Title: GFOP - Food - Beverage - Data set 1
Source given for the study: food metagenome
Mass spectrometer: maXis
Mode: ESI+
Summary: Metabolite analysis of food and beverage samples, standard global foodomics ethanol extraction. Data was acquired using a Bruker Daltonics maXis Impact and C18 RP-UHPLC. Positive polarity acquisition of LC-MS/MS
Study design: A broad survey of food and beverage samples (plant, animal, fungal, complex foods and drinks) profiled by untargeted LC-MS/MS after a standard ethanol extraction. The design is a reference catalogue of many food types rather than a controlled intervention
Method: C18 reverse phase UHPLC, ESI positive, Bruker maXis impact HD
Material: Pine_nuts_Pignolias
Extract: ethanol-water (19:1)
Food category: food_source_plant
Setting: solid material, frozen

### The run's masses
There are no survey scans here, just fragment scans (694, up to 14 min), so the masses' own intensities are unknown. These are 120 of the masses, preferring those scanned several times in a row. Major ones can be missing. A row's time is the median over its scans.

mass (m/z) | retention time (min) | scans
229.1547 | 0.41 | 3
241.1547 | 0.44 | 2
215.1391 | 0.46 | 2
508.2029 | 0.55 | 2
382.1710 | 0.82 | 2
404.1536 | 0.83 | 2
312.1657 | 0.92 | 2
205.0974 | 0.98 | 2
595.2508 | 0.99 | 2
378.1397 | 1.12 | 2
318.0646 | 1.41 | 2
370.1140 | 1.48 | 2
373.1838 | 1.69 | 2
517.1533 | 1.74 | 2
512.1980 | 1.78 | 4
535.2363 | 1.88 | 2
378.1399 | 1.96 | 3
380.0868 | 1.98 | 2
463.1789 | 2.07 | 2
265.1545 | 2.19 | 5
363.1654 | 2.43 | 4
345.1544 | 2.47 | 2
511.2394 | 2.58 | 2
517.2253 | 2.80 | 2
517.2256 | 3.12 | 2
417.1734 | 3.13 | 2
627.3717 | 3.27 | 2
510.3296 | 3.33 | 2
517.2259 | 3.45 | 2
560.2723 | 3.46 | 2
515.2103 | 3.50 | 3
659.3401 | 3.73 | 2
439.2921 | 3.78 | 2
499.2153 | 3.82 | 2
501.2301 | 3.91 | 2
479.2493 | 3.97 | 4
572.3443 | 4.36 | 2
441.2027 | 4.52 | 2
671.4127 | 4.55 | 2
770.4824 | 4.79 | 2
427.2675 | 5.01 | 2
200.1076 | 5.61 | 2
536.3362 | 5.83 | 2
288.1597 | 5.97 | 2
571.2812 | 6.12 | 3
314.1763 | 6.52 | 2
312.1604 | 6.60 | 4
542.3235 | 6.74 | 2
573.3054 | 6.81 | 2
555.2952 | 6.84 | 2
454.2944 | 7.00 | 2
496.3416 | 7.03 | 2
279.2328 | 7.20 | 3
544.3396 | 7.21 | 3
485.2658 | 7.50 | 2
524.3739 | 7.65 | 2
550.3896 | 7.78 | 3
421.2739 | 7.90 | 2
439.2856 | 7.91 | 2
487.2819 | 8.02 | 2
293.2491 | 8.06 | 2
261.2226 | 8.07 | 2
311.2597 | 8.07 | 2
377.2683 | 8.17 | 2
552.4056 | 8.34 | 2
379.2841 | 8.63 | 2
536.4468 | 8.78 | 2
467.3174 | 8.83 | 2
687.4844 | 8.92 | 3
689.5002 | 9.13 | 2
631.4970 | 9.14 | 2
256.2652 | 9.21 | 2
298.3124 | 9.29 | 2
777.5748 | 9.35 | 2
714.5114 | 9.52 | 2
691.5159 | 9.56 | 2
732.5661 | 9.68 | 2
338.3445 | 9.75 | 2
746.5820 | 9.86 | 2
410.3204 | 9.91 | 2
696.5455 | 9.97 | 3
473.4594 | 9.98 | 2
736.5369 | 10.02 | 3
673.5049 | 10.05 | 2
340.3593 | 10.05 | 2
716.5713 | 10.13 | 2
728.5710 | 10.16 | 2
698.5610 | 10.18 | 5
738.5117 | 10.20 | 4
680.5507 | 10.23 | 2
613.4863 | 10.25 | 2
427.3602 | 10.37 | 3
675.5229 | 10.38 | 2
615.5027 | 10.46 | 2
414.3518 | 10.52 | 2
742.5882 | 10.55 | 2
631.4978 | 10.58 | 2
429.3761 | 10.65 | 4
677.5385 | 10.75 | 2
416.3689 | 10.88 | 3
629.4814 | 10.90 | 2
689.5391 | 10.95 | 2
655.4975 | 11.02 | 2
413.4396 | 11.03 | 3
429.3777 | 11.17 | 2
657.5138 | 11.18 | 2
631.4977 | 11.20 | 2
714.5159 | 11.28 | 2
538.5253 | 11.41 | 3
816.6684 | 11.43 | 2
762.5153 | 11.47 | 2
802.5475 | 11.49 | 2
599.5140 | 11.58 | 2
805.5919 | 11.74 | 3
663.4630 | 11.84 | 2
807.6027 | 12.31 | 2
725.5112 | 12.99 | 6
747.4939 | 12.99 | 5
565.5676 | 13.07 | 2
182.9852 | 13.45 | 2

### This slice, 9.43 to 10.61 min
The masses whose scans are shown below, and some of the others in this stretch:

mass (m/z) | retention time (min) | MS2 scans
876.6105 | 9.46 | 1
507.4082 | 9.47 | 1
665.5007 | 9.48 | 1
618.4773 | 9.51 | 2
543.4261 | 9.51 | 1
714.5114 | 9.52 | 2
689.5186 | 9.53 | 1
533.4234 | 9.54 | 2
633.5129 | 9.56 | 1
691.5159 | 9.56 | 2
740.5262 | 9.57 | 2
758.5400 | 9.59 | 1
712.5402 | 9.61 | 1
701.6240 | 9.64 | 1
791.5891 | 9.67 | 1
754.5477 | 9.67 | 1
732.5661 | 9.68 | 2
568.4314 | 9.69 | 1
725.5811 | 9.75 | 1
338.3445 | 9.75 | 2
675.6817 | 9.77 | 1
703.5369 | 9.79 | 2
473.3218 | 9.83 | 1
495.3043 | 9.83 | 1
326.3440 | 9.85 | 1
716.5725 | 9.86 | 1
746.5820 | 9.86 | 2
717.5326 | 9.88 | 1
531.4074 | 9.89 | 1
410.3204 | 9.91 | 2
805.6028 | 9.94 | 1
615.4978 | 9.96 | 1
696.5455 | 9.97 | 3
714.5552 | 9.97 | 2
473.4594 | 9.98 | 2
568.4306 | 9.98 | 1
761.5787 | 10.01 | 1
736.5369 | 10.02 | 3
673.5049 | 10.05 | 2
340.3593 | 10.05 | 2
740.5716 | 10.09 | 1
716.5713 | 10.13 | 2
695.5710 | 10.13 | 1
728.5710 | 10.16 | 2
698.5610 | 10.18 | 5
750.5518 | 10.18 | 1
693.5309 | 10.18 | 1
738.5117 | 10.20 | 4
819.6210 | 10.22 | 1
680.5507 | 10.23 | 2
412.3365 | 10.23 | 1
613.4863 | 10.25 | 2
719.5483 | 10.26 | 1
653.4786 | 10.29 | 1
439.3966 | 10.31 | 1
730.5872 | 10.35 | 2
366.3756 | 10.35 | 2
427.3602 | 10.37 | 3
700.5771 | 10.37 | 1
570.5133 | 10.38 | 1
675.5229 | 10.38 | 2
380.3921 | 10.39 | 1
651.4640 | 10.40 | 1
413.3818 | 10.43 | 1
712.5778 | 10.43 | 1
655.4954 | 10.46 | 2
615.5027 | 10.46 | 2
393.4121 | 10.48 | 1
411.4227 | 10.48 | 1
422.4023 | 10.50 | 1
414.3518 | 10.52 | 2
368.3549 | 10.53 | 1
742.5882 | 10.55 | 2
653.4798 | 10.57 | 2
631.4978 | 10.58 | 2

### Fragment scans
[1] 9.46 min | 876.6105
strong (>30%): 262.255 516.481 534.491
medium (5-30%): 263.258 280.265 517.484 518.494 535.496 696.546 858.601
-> Tentatively the lipid Hex2Cer 34:2;O3 (C46H85NO14, [M+H]+). (p = 0.68).
Peaks:
  262.255 C18H32N+
  280.265 C18H34NO+
  516.481 C34H62NO2+
  518.494 C34H64NO2+
  534.491 C34H64NO3+
  696.546 C40H74NO8+
  858.601 C46H84NO13+ loss of H2O

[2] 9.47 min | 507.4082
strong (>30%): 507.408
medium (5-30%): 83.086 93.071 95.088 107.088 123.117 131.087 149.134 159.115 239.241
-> By mass alone: 149.134 C11H17+, 131.087 C10H11+, 123.117 C9H15+, 83.086 C6H11+.

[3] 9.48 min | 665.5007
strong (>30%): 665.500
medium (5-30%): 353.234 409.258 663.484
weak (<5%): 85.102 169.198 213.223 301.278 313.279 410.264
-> By mass alone: 85.102 C6H13+.

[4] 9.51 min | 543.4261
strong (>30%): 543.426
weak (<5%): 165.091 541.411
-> Best ion formula, uncertain: C29H60NaO7+. This ion alone may not settle the call. (p = 0.66).
Peaks:
  165.091 C10H13O2+
  543.426 C29H60NaO7+ (precursor)

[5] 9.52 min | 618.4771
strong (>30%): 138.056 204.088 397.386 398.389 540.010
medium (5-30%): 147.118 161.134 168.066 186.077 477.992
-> Likely CCC(CCC(C)C1CCC2C3CC=C4CC(OC5OC(CO)C(O)C(O)C5NC(C)=O)CCC4(C)C3CCC12C)C(C)C (C37H63NO6, [M+H]+). (p = 0.70). Likely class: Steroids and steroid derivatives.
Possible structures for C37H63NO6 [M+H]+ (probability):
  CCC(CCC(C)C1CCC2C3CC=C4CC(OC5OC(CO)C(O)C(O)C5NC(C)=O)CCC4(C)C3CCC12C)C(C)C, p=70%
  not listed, p=30%
Peaks:
  138.056 C7H8NO2+
  147.118 C11H15+
  161.134 C12H17+
  168.066 C8H10NO3+
  186.077 C8H12NO4+
  204.088 C8H14NO5+ HexNAc oxonium
  397.386 C29H49+

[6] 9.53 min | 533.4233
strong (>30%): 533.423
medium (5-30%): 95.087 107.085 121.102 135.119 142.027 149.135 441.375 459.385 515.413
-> Neutral losses: H2O to 515.413. By mass alone: 121.102 C9H13+, 107.085 C8H11+.

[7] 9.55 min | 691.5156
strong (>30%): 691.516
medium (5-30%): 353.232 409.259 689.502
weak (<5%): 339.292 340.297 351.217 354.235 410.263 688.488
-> Best ion formula, uncertain: C39H72NaO8+.

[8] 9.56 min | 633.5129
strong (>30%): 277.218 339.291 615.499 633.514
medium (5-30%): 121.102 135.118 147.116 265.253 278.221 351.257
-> Best ion formula, uncertain: C37H70NaO6+. A better scan would help confirm this. (p = 0.57).
Peaks:
  121.102 C9H13+
  135.118 C10H15+
  147.116 C11H15+
  265.253 C18H33O+
  277.218 C18H29O2+
  339.291 C21H39O3+
  351.257 C21H35O4+
  615.499 C37H68NaO5+ loss of H2O
  633.514 C37H70NaO6+ (precursor)

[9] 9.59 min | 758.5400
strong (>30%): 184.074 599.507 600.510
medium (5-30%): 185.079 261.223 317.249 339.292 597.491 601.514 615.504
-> Best ion formula, uncertain: C41H77NO9P+. (p = 0.80).
Peaks:
  184.074 C5H15NO4P+
  261.223 C18H29O+
  317.249 C21H33O2+
  339.292 C21H39O3+
  599.507 C39H67O4+
  615.504 C39H67O5+

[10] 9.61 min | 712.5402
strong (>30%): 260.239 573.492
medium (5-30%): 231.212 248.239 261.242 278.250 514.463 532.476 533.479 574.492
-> Tentatively the lipid HexCer 34:3;O3 (C40H73NO9, [M+H]+). (p = 0.58).
Peaks:
  231.212 C17H27+
  248.239 C17H30N+
  260.239 C18H30N+
  278.250 C18H32NO+
  514.463 C34H60NO2+
  532.476 C34H62NO3+
  533.479 C31H65O6+
  573.492 C37H65O4+

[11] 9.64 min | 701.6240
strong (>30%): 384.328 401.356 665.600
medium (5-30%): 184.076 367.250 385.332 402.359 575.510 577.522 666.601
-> Best ion formula, uncertain: C44H81N2O4+. (p = 0.67).
Possible structures for C44H80N2O4 [M+H]+ (probability):
  CCCCCCC(O)CCCCCCCCCCC(=O)NCc1cccc(CNC(=O)CCCCCCCCCCC(O)CCCCCC)c1, p=28%
  CCCCCCC(O)CCCCCCCCCCC(=O)NCc1ccc(CNC(=O)CCCCCCCCCCC(O)CCCCCC)cc1, p=17%
  CCCCCCCC(O)CCCCCCCCCC(=O)NCc1cccc(CNC(=O)CCCCCCCCCC(O)CCCCCCC)c1, p=3%
  not listed, p=52%
Peaks:
  184.076 C12H10NO+
  367.250 C24H33NO2+•
  384.328 C26H42NO+
  401.356 C26H45N2O+
  577.522 C37H69O4+
  665.600 C44H77N2O2+ loss of 2 H2O

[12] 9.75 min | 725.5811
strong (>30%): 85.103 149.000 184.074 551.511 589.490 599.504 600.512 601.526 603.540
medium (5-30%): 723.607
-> Not annotated.

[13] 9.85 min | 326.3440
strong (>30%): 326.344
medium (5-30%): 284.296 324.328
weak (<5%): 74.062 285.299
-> Ion C21H44NO+, likely [M+H]+ of C21H43NO; structure open. (p = 0.89).
Peaks:
  284.296 C18H38NO+ loss of C3H6
  326.344 C21H44NO+ (precursor)

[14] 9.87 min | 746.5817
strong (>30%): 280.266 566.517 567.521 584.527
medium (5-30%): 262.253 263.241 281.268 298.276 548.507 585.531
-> Tentatively the lipid HexCer 35:1;O4 (C41H79NO10, [M+H]+). (p = 0.64).
Peaks:
  262.253 C18H32N+
  280.266 C18H34NO+
  298.276 C18H36NO2+
  548.507 C35H66NO3+
  566.517 C35H68NO4+
  584.527 C35H70NO5+

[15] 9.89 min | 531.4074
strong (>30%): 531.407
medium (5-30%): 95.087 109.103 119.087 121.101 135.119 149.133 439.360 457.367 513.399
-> Best ion formula, uncertain: C33H55O5+. (p = 0.83).
Peaks:
  119.087 C9H11+
  121.101 C9H13+
  149.133 C11H17+
  439.360 C30H47O2+ loss of C3H8O3
  457.367 C30H49O3+ loss of C3H6O2
  513.399 C33H53O4+ loss of H2O
  531.407 C33H55O5+ (precursor)

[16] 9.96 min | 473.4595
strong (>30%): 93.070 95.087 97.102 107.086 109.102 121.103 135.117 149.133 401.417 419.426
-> Ion C29H61O4+, likely [M+H]+ of C29H60O4; structure open. (p = 0.80).
Peaks:
  93.070 C7H9+
  97.102 C7H13+
  107.086 C8H11+
  109.102 C8H13+
  121.103 C9H13+
  135.117 C10H15+
  149.133 C11H17+
  401.417 C29H53+
  419.426 C29H55O+ loss of 3 H2O

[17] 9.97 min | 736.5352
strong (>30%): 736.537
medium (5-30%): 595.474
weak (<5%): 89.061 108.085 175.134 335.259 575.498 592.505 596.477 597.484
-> Tentatively the lipid HexCer 34:2;O3 (C40H75NO9, [M+Na]+). This ion alone may not settle the call. (p = 0.59).
Peaks:
  175.134 C9H19O3+
  575.498 C35H68NaO4+
  597.484 C37H66NaO4+
  736.537 C40H75NNaO9+ (precursor)

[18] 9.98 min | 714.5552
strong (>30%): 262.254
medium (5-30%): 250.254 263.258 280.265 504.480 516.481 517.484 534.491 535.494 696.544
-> Comes out with scan 17, and the two masses fit one molecule, C40H75NO9, as [M+Na]+ there and [M+H]+ here. Tentatively the lipid HexCer 34:2;O3 (C40H75NO9, [M+H]+). (p = 0.53).
Peaks:
  250.254 C17H32N+
  262.254 C18H32N+
  280.265 C18H34NO+
  504.480 C33H62NO2+
  516.481 C34H62NO2+
  534.491 C34H64NO3+
  696.544 C40H74NO8+ loss of H2O

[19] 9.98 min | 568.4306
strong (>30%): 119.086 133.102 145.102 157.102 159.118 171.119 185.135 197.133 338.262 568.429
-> By mass alone: 159.118 C12H15+, 157.102 C12H13+, 145.102 C11H13+, 133.102 C10H13+, 119.086 C9H11+.

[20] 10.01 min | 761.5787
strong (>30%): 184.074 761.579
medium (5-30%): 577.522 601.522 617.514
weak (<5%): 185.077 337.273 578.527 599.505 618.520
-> Best ion formula, uncertain: C41H82N2O8P+. This ion alone may not settle the call. (p = 0.53).
Peaks:
  184.074 C5H15NO4P+

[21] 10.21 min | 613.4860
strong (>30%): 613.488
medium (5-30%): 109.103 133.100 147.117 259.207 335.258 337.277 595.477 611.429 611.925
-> Ion formula C39H65O5+; adduct and structure open.

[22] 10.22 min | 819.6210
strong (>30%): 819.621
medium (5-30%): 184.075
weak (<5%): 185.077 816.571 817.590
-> Best ion formula, uncertain: C44H88N2O9P+. This ion alone may not settle the call. (p = 0.67).
Peaks:
  184.075 C5H15NO4P+
  819.621 C44H88N2O9P+ (precursor)

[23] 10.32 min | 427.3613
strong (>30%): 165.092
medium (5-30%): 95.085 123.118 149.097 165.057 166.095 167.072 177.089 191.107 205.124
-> Best ion formula, uncertain: C29H47O2+. A better scan would help confirm this. (p = 0.85).
Possible structures for C29H46O2 [M+H]+ (probability):
  CC(C)=CCCC(C)=CCCC(C)CCCC1(C)CCc2c(C)c(O)c(C)c(C)c2O1, p=16%
  Cc1c(C)c2c(c(C)c1O)CCC(C)(CCCC(C)CC=CC(C)C=CCC(C)C)O2, p=9%
  C=CC(C(C)CCC=C(C)CCCC(C)C)C1(C)CCc2c(C)c(O)c(C)c(C)c2O1, p=3%
  not listed, p=72%
Peaks:
  95.085 C7H11+
  123.118 C9H15+
  149.097 C10H13O+
  165.092 C10H13O2+
  191.107 C12H15O2+
  205.124 C13H17O2+

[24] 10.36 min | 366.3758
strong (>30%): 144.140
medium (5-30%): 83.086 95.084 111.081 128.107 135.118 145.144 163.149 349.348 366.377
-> Ion formula C24H48NO+; adduct and structure open. (p = 0.95).
Peaks:
  83.086 C6H11+
  111.081 C7H11O+
  128.107 C7H14NO+
  135.118 C10H15+
  144.140 C8H18NO+
  163.149 C12H19+
  349.348 C24H45O+ loss of NH3
  366.377 C24H48NO+ (precursor)

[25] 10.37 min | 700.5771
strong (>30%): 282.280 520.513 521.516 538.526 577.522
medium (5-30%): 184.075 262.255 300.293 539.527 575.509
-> Tentatively the lipid HexCer 34:1;O2 (C40H77NO8, [M+H]+). (p = 0.61).
Peaks:
  184.075 C12H10NO+
  262.255 C18H32N+
  282.280 C18H36NO+
  300.293 C18H38NO2+
  520.513 C34H66NO2+
  575.509 C37H67O4+
  577.522 C37H69O4+

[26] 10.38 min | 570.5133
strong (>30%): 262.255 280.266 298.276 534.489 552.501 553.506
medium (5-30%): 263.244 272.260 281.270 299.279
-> Ion C34H68NO5+, likely [M+H]+ of C34H67NO5; structure open. (p = 0.99).
Peaks:
  262.255 C18H32N+
  272.260 C16H34NO2+
  280.266 C18H34NO+
  298.276 C18H36NO2+
  534.489 C34H64NO3+ loss of 2 H2O
  552.501 C34H66NO4+ loss of H2O

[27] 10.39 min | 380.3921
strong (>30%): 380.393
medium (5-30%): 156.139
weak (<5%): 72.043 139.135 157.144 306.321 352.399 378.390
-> Best ion formula, uncertain: C25H50NO+. A better scan would help confirm this. (p = 0.80).
Peaks:
  156.139 C9H18NO+

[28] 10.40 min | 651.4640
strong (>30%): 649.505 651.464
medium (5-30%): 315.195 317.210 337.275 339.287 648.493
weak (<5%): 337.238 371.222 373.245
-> Best ion formula, uncertain: C39H64NaO6+. A better scan would help confirm this.

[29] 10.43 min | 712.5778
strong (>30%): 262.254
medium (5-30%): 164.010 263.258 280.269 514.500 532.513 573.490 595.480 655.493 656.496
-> Best ion formula, uncertain: C41H78NO8+. (p = 0.76). Likely class: Sphingolipids.
Peaks:
  262.254 C18H32N+
  514.500 C35H64NO+
  532.513 C35H66NO2+
  595.480 C35H65NO6+•

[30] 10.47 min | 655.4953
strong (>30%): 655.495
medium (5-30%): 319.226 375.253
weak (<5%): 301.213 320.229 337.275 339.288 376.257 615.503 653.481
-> Best ion formula, uncertain: C39H68NaO6+.
Peaks:
  301.213 C18H30NaO2+
  615.503 C39H67O5+ loss of HNaO
  655.495 C39H68NaO6+ (precursor)

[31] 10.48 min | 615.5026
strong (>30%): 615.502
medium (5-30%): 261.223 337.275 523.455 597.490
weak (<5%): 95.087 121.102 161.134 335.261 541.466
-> Ion C39H67O5+, likely [M+H]+ of C39H66O5; structure open. (p = 0.82).
Peaks:
  95.087 C7H11+
  121.102 C9H13+
  161.134 C12H17+
  261.223 C18H29O+
  335.261 C21H35O3+
  337.275 C21H37O3+
  523.455 C36H59O2+ loss of C3H8O3
  541.466 C36H61O3+ loss of C3H6O2
  597.490 C39H65O4+ loss of H2O
  615.502 C39H67O5+ (precursor)

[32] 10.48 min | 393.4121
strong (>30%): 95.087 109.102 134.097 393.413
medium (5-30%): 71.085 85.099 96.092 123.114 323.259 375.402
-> Neutral losses: H2O to 375.402. By mass alone: 134.097 C9H12N+, 109.102 C8H13+, 95.087 C7H11+, 71.085 C5H11+.

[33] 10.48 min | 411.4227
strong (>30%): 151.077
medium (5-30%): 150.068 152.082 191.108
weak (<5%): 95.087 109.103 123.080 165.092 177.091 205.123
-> Ranked ion formulas (unconfirmed): C27H55O2+ 0.45.

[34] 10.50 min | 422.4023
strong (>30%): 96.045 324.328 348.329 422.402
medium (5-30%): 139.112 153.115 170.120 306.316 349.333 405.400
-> Best ion formula, uncertain: C27H52NO2+. (p = 0.65).
Peaks:
  96.045 C5H6NO+
  139.112 C9H15O+
  306.316 C21H40N+
  324.328 C21H42NO+ loss of C6H10O
  348.329 C23H42NO+ loss of C4H10O
  422.402 C27H52NO2+ (precursor)

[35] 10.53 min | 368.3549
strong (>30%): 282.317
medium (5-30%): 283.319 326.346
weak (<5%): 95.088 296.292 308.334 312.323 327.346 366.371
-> Ion formula C23H46NO2+; adduct and structure open. A better scan would help confirm this. (p = 0.92).
Peaks:
  282.317 C19H40N+ loss of C4H6O2

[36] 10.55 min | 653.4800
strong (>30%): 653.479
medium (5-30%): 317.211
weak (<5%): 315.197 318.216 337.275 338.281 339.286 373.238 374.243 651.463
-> Best ion formula, uncertain: C39H66NaO6+.
Peaks:
  337.275 C21H37O3+
  339.286 C19H40NaO3+
  653.479 C39H66NaO6+ (precursor)

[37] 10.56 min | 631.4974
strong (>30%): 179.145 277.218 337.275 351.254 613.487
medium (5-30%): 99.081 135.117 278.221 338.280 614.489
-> Best ion formula, uncertain: C39H67O6+.
Peaks:
  99.081 C6H11O+
  135.117 C10H15+
  179.145 C12H19O+
  277.218 C18H29O2+
  337.275 C21H37O3+
  351.254 C21H35O4+
  613.487 C39H65O5+ loss of H2O

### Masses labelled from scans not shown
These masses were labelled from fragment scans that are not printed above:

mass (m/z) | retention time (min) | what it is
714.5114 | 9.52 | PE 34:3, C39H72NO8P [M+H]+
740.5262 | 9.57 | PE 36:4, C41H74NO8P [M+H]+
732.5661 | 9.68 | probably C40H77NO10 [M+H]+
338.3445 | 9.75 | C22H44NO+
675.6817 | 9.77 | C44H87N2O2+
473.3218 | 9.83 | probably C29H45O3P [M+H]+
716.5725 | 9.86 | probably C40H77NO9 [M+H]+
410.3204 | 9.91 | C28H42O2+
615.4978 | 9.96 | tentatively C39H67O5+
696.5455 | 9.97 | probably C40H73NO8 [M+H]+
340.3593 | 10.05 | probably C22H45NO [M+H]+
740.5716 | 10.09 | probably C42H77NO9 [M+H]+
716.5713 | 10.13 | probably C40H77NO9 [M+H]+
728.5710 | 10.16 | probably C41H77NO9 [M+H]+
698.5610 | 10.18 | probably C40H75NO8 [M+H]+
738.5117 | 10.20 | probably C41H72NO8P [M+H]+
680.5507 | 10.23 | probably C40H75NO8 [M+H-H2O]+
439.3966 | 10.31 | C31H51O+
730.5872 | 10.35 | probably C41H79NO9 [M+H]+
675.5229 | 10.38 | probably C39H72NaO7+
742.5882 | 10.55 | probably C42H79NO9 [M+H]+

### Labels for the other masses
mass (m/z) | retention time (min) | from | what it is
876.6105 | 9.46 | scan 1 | tentatively Hex2Cer 34:2;O3, C46H85NO14 [M+H]+
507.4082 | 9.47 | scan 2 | unlabelled
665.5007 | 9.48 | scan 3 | unlabelled
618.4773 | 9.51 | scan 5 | likely CCC(CCC(C)C1CCC2C3CC=C4CC(OC5OC(CO)C(O)C(O)C5NC(C)=O)CCC4(C)C3CCC12C)C(C)C, C37H63NO6 [M+H]+
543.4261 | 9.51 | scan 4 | tentatively C29H60NaO7+
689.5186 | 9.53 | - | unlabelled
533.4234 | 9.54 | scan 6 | unlabelled
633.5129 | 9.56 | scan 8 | tentatively C37H70NaO6+
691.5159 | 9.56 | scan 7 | tentatively C39H72NaO8+
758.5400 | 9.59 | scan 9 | tentatively C41H77NO9P+
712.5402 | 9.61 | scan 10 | tentatively HexCer 34:3;O3, C40H73NO9 [M+H]+
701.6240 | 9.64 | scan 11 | tentatively C44H81N2O4+
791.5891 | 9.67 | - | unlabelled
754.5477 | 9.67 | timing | probably [M+Na]+ of the molecule that gives 732.5661 (C40H77NO10)
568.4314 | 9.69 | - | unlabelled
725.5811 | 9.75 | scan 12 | unlabelled
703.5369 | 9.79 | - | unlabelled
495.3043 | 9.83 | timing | probably [M+Na]+ of the molecule that gives 473.3218 (C29H45O3P)
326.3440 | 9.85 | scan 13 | probably C21H43NO [M+H]+
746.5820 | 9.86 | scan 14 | tentatively HexCer 35:1;O4, C41H79NO10 [M+H]+
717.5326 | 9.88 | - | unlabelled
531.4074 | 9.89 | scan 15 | tentatively C33H55O5+
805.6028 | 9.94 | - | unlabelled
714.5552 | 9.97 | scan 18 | tentatively HexCer 34:2;O3, C40H75NO9 [M+H]+
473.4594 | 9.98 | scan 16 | probably C29H60O4 [M+H]+
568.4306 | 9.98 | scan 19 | unlabelled
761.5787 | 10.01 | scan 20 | tentatively C41H82N2O8P+
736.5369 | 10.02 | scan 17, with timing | probably [M+Na]+ of the molecule that gives 714.5552 (tentatively HexCer 34:2;O3)
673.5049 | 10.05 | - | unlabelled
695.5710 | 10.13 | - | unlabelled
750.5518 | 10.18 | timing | probably [M+Na]+ of the molecule that gives 728.5710 (C41H77NO9)
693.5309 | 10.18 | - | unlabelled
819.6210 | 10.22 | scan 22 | tentatively C44H88N2O9P+
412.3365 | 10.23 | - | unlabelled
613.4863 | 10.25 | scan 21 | probably C39H65O5+
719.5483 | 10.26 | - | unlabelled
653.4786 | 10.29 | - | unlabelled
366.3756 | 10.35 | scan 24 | C24H48NO+
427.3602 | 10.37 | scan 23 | tentatively C29H47O2+
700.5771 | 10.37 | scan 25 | tentatively HexCer 34:1;O2, C40H77NO8 [M+H]+
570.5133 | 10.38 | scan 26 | probably C34H67NO5 [M+H]+
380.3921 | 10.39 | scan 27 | tentatively C25H50NO+
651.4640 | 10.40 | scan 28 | tentatively C39H64NaO6+
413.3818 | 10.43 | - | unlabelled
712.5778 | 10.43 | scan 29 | tentatively C41H78NO8+
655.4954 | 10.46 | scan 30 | tentatively C39H68NaO6+
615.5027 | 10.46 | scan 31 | probably C39H66O5 [M+H]+
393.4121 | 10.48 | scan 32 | unlabelled
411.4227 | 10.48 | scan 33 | unlabelled
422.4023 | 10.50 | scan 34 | tentatively C27H52NO2+
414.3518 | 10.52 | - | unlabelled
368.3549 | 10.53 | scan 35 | probably C23H46NO2+
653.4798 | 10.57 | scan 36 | tentatively C39H66NaO6+
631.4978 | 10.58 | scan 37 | tentatively C39H67O6+

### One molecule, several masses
- At 9.68 min, 2 masses probably come from one molecule, C40H77NO10: 732.5661 [M+H]+ and 754.5477 [M+Na]+.
- At 9.83 min, 2 masses probably come from one molecule, C29H45O3P: 473.3218 [M+H]+ and 495.3043 [M+Na]+.
- At 9.97 min, 2 masses probably come from one molecule, tentatively HexCer 34:2;O3 (C40H75NO9): 714.5552 [M+H]+ and 736.5369 [M+Na]+.
- At 10.16 min, 2 masses probably come from one molecule, C41H77NO9: 728.5710 [M+H]+ and 750.5518 [M+Na]+.